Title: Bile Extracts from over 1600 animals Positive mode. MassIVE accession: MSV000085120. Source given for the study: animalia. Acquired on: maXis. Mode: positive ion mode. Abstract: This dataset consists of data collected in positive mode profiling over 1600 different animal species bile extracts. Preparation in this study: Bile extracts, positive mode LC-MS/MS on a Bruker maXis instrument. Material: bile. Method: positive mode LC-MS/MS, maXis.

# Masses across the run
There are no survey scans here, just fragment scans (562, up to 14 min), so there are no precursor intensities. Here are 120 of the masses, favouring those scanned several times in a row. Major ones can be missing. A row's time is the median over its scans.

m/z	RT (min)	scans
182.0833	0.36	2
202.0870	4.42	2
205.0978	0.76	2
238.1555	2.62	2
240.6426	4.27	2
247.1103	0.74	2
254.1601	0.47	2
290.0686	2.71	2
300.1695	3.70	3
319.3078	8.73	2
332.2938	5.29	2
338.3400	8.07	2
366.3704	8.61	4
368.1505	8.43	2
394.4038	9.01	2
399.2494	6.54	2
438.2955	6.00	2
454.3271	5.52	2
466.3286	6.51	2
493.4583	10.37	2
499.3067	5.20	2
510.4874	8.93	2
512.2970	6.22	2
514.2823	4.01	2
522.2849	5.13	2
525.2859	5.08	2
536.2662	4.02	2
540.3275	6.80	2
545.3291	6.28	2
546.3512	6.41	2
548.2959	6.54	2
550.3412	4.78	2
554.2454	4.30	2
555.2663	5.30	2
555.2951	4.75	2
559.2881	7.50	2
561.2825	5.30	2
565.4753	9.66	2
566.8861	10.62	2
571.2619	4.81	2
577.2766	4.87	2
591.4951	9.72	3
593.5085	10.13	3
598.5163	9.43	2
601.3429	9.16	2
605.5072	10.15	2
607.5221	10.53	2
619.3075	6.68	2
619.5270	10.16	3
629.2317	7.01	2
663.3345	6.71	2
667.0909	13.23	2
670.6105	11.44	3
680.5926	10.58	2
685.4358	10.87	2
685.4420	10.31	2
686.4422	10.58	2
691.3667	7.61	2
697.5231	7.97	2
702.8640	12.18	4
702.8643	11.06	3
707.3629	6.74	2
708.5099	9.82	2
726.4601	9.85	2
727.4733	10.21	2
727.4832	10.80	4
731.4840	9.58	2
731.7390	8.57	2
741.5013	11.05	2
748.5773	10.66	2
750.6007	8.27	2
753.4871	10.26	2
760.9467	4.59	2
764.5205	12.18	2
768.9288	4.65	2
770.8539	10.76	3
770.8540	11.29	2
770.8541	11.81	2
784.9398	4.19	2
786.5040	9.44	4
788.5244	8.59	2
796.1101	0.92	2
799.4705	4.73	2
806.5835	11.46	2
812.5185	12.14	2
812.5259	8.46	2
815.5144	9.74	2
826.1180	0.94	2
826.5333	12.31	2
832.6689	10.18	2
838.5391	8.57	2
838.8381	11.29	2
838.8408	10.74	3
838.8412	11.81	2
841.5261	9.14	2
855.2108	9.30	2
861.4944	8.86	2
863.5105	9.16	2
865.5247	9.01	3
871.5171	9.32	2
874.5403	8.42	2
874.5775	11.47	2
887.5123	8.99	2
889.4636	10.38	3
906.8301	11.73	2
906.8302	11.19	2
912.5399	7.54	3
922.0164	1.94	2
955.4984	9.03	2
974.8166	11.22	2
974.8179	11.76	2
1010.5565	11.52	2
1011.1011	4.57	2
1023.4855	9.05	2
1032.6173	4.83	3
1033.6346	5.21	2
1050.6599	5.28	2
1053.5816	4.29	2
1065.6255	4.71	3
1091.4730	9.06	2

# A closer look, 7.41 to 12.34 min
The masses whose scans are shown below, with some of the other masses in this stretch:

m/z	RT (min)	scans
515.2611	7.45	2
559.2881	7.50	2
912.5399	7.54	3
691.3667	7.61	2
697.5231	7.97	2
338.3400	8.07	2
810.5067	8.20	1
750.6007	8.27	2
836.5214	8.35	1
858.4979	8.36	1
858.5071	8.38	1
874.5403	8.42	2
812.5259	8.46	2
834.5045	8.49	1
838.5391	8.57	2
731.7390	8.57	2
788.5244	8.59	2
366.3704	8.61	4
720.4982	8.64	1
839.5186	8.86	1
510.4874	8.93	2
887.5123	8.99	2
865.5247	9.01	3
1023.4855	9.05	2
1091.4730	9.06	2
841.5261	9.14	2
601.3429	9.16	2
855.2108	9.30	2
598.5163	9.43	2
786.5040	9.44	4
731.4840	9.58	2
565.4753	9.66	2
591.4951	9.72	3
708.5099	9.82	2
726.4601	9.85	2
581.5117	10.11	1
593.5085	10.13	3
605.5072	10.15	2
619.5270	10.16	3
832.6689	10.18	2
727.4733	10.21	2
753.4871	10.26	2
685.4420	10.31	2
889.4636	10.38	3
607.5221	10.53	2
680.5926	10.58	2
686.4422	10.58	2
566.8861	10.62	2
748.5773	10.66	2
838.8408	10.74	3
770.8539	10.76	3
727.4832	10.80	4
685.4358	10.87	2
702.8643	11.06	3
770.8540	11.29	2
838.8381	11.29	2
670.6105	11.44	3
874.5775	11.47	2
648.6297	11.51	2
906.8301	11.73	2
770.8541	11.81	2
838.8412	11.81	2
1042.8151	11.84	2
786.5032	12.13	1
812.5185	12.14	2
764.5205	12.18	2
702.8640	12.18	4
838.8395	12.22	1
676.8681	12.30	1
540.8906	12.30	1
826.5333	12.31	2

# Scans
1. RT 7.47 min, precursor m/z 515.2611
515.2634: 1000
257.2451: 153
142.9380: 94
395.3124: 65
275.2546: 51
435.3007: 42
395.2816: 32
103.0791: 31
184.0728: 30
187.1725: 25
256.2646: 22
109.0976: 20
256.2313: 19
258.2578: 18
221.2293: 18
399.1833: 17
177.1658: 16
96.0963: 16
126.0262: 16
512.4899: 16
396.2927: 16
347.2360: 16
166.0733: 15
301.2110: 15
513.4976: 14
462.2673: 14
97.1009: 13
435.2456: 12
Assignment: Low-mass fragments fit 97.1009 C7H13+.

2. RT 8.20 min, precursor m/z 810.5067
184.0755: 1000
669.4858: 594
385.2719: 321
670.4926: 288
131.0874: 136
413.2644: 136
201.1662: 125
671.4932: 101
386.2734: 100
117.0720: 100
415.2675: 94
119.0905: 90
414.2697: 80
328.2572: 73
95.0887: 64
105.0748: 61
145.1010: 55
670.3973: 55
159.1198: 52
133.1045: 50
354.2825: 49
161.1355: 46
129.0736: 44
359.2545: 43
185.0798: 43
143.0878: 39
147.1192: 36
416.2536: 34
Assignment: Assigned ions: 413.2644 C19H42O7P+, 184.0755 C12H10NO+, 145.1010 C11H13+. Ion formula C47H73NO8P+; adduct and structure open. (p = 0.97) Likely class: Glycerophospholipids.

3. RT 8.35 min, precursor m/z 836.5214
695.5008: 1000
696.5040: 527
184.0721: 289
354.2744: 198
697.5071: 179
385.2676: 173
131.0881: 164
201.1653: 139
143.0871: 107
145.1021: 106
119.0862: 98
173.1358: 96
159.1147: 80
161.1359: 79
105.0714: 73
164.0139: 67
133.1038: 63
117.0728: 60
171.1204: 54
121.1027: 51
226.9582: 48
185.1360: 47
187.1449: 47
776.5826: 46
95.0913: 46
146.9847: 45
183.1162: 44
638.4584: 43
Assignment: Peaks explained: 638.4584 C43H60NO3+, 183.1162 C14H15+, 146.9847 C4H4O4P+, 145.1021 C11H13+, 119.0862 C9H11+. Ion formula C49H75NO8P+; adduct and structure open.

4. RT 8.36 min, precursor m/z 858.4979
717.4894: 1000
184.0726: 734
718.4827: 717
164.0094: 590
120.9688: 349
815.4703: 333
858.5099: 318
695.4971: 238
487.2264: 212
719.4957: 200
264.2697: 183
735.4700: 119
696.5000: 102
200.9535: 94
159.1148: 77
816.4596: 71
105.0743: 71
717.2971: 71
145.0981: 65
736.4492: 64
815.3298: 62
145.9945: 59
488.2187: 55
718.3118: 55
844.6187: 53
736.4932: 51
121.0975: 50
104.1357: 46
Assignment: Fragment formulas: 735.4700 C43H69NaO6P+, 264.2697 C18H34N+, 120.9688 C2H2O4P+. Likely the lipid PE 44:12 (C49H74NO8P, [M+Na]+). (p = 0.70)

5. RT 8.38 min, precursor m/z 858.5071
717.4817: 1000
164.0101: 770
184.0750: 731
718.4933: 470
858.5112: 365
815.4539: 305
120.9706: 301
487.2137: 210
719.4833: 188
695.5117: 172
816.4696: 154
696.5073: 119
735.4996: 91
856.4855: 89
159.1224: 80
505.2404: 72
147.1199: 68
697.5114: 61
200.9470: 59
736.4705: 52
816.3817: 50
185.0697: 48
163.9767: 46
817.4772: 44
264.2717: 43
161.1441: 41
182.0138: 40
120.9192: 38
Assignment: Best ion formula, uncertain: C49H74NNaO8P+. (p = 0.54)

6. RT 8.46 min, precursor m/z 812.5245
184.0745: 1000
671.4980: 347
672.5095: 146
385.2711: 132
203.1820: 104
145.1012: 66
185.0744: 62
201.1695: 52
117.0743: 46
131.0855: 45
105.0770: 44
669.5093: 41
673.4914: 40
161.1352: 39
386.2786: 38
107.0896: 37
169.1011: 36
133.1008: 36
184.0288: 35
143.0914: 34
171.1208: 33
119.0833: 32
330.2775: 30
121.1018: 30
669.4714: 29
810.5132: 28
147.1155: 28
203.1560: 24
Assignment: Fragment formulas: 672.5095 C41H71NO4P+, 385.2711 C18H42O6P+, 145.1012 C11H13+. Precursor ion composition C47H75NO8P+; no structure assigned.

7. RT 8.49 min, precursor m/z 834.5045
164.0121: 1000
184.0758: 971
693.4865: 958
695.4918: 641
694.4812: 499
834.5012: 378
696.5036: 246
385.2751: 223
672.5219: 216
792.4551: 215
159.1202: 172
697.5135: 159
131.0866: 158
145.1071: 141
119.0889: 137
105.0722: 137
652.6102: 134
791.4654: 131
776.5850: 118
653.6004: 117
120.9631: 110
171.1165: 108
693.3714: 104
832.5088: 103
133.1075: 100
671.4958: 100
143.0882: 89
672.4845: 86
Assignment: Neutral losses: C2H8NO4P to 693.4865. Best ion formula, uncertain: C47H74NNaO8P+. This ion alone may not settle the call. (p = 0.82)

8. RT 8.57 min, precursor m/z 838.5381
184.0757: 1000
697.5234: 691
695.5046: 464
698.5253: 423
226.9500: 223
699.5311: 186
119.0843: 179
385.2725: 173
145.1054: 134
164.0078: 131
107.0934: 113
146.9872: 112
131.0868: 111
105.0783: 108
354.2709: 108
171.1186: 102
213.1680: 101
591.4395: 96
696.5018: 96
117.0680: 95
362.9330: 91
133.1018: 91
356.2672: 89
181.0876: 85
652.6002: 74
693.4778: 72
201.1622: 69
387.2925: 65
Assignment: Neutral losses: C2H8NO4P to 697.5234. Peaks explained: 698.5253 C43H73NO4P+, 184.0757 C12H10NO+. Best ion formula, uncertain: C49H77NO8P+. (p = 0.76) Likely class: Glycerophospholipids.

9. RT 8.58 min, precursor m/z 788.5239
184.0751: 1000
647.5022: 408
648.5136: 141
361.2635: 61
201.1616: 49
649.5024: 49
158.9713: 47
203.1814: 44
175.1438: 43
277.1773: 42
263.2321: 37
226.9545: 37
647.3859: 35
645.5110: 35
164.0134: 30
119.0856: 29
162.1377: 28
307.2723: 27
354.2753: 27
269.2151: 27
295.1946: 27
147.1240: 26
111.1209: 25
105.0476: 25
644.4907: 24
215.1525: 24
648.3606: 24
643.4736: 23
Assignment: Assigned product ions: 648.5136 C39H71NO4P+, 184.0751 C12H10NO+. Ion formula C45H75NO8P+; adduct and structure open. (p = 0.92) Likely class: Glycerophospholipids.

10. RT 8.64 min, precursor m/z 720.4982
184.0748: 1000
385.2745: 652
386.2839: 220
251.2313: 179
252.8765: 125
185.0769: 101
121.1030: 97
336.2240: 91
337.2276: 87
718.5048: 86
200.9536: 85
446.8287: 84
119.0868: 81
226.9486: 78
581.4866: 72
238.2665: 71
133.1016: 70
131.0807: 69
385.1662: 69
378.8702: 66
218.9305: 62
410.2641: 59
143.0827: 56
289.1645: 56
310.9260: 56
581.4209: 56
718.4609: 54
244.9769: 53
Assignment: Fragments: 385.2745 C25H37O3+, 184.0748 C12H10NO+. Formula only (level 4): ion C41H71NO7P+; adduct uncertain.

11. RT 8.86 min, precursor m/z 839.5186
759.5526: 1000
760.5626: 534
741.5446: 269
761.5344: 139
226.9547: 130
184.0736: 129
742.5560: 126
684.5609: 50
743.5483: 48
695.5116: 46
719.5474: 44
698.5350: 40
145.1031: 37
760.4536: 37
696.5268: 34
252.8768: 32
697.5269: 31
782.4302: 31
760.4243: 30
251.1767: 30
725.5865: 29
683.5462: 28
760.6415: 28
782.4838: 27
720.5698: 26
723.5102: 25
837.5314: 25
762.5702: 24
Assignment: Neutral losses: HPO3 to 759.5526, H3PO4 to 741.5446. Peaks explained: 759.5526 C47H76NaO6+, 741.5446 C47H74NaO5+. Best ion formula, uncertain: C47H77NaO9P+. (p = 0.63) Likely class: Glycerophospholipids.

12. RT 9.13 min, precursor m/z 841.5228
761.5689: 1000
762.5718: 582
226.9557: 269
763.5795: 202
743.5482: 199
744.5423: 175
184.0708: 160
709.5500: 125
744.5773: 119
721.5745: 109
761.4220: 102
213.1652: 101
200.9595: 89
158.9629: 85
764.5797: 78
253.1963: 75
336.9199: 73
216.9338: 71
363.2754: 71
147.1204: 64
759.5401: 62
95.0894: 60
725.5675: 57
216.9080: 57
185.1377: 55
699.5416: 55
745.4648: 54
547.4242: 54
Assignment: Neutral losses: SO3 to 761.5689, H3PO4 to 743.5482.

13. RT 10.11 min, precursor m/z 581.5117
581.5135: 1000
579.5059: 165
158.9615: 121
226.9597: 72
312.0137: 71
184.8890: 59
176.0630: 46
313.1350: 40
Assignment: Likely inorganic or metal-containing ion. (p = 0.65)

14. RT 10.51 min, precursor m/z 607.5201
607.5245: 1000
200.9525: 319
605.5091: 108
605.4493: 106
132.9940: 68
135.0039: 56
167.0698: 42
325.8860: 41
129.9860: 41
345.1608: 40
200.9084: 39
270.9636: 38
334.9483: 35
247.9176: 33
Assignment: Likely inorganic or metal-containing ion. (p = 0.65)

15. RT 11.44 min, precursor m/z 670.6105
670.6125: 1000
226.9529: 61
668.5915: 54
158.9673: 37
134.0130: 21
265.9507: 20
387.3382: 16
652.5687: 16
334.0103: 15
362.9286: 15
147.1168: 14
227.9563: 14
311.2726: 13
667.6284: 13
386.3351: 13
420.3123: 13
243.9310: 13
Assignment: Likely inorganic or metal-containing ion. (p = 0.65)

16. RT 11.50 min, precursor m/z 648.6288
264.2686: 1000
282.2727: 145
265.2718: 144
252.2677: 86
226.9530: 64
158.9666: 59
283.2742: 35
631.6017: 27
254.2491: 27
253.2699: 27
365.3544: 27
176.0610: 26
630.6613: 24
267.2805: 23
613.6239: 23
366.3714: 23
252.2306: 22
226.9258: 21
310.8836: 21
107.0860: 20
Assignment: Best ion formula, uncertain: C42H82NO3+. This scan alone may not settle the call. (p = 0.71)

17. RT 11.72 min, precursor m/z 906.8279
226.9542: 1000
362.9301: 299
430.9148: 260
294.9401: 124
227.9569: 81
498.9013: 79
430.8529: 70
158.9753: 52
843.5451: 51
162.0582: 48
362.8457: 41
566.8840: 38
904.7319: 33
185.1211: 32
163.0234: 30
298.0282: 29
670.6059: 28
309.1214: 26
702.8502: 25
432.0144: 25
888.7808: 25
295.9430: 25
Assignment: Likely salt cluster ion. This scan alone may not settle the call. (p = 0.78)

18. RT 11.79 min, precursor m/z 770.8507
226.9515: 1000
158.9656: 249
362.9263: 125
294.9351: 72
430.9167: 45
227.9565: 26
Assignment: Likely salt cluster ion. This scan alone may not settle the call. (p = 0.88)

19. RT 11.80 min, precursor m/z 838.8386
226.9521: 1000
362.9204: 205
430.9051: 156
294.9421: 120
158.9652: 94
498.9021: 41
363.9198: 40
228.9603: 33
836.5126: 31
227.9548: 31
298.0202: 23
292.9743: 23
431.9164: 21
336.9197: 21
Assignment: Likely salt cluster ion. (p = 0.89)

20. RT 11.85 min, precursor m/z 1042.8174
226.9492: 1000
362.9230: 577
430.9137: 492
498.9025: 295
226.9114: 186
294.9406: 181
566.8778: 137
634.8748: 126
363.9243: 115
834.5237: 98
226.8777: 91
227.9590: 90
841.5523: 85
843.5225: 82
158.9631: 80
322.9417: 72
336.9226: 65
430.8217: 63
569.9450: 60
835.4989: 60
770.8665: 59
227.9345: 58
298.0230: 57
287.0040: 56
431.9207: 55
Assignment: Reads as salt cluster ion (C15H13O28F3Na15+). (p = 0.95)

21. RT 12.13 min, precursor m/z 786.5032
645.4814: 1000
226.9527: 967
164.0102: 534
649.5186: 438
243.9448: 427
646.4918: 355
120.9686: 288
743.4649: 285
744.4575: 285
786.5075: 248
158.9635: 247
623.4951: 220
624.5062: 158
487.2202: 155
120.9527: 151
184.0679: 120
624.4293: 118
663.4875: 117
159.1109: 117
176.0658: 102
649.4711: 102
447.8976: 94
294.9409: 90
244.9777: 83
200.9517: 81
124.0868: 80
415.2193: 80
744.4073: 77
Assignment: Neutral losses: C3H6 to 744.4575. Assigned ions: 744.4575 C40H68NNaO8P+, 743.4649 C41H69NaO8P+, 649.5186 C41H70NaO4+, 646.4918 C37H70NNaO4P+, 487.2202 C25H37NaO6P+, 120.9686 C2H2O4P+. Best ion formula, uncertain: C43H74NNaO8P+.

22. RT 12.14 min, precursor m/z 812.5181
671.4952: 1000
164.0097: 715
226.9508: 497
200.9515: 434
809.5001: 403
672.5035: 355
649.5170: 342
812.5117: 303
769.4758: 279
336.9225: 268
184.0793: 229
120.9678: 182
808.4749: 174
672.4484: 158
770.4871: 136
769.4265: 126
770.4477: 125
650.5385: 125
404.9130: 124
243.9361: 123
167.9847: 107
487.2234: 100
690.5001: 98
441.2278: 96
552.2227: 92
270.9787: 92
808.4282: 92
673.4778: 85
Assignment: Fragments: 769.4758 C43H71NaO8P+, 120.9678 C2H2O4P+. Best ion formula, uncertain: C45H76NNaO8P+.

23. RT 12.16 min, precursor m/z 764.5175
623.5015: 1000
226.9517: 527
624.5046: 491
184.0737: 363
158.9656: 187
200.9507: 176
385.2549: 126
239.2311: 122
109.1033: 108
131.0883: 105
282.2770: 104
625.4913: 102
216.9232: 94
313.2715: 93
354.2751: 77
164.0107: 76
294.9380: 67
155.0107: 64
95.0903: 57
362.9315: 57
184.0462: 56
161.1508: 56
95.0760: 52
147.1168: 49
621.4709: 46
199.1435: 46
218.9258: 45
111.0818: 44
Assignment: Neutral losses: C2H8NO4P to 623.5015. Ion formula C43H75NO8P+; adduct and structure open. This scan alone may not settle the call.

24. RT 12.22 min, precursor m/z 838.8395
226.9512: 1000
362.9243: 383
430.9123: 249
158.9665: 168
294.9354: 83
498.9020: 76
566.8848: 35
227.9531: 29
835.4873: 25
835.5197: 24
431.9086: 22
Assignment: Likely salt cluster ion. (p = 0.89)

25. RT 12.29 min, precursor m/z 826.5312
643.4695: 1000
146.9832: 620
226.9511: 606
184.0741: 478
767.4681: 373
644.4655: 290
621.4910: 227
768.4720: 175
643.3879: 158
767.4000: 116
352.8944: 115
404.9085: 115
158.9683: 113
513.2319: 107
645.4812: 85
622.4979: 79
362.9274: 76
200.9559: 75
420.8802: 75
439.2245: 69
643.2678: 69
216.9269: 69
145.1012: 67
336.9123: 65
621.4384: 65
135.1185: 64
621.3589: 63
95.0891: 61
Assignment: Likely the lipid PC 40:9;O (C48H78NO9P, [M+H-H2O]+). This scan alone may not settle the call. (p = 0.70)

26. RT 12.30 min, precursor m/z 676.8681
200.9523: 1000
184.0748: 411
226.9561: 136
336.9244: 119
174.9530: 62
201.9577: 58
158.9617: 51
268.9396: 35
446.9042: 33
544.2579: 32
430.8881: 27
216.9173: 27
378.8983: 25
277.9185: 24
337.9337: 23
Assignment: Likely inorganic or metal-containing ion. (p = 0.80)

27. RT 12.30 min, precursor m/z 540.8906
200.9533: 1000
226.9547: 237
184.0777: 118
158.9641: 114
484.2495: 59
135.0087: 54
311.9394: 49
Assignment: Likely inorganic or metal-containing ion. (p = 0.80)

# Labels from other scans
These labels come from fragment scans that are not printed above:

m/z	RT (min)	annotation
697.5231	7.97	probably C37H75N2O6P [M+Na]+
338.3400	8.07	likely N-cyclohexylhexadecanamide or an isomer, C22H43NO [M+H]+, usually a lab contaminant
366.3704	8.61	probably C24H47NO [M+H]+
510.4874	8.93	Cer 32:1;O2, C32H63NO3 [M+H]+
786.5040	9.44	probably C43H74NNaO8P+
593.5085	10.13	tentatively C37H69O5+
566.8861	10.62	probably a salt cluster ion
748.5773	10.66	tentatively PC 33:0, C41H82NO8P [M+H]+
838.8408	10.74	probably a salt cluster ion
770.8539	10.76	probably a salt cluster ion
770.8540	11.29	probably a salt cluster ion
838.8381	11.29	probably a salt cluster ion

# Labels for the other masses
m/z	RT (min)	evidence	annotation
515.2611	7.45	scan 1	no label
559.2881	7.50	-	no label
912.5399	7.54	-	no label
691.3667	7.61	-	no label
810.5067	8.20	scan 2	C47H73NO8P+
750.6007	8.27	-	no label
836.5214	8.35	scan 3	probably C49H75NO8P+
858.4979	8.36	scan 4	likely PE 44:12, C49H74NO8P [M+Na]+
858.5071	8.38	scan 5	tentatively C49H74NNaO8P+
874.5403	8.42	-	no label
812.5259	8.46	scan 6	C47H75NO8P+
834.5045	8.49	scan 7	tentatively C47H74NNaO8P+
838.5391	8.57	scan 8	tentatively C49H77NO8P+
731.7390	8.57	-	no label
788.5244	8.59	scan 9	C45H75NO8P+
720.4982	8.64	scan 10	C41H71NO7P+
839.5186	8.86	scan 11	tentatively C47H77NaO9P+
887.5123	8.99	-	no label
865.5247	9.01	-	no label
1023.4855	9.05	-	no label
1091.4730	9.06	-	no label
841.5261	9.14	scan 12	no label
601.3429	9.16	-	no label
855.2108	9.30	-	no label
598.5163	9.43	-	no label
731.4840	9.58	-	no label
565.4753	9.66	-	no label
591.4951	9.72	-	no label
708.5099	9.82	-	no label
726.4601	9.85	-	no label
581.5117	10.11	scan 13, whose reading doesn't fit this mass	no label
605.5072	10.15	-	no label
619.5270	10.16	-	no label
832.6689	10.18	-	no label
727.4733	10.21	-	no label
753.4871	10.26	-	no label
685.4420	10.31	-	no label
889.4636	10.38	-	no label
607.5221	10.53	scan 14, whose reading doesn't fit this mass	no label
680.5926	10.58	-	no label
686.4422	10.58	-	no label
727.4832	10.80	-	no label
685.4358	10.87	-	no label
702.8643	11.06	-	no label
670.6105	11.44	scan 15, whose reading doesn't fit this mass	no label
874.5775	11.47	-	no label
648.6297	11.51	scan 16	tentatively C42H82NO3+
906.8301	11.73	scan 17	probably a salt cluster ion
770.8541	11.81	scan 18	probably a salt cluster ion
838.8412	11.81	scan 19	probably a salt cluster ion
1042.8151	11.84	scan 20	probably a salt cluster ion
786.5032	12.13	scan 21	tentatively C43H74NNaO8P+
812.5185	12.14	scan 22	tentatively C45H76NNaO8P+
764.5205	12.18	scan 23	probably C43H75NO8P+
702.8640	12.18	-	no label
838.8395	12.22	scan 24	probably a salt cluster ion
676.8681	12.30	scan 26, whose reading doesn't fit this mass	no label
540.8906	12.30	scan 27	probably an inorganic or metal-containing ion
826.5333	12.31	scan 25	likely PC 40:9;O, C48H78NO9P [M+H-H2O]+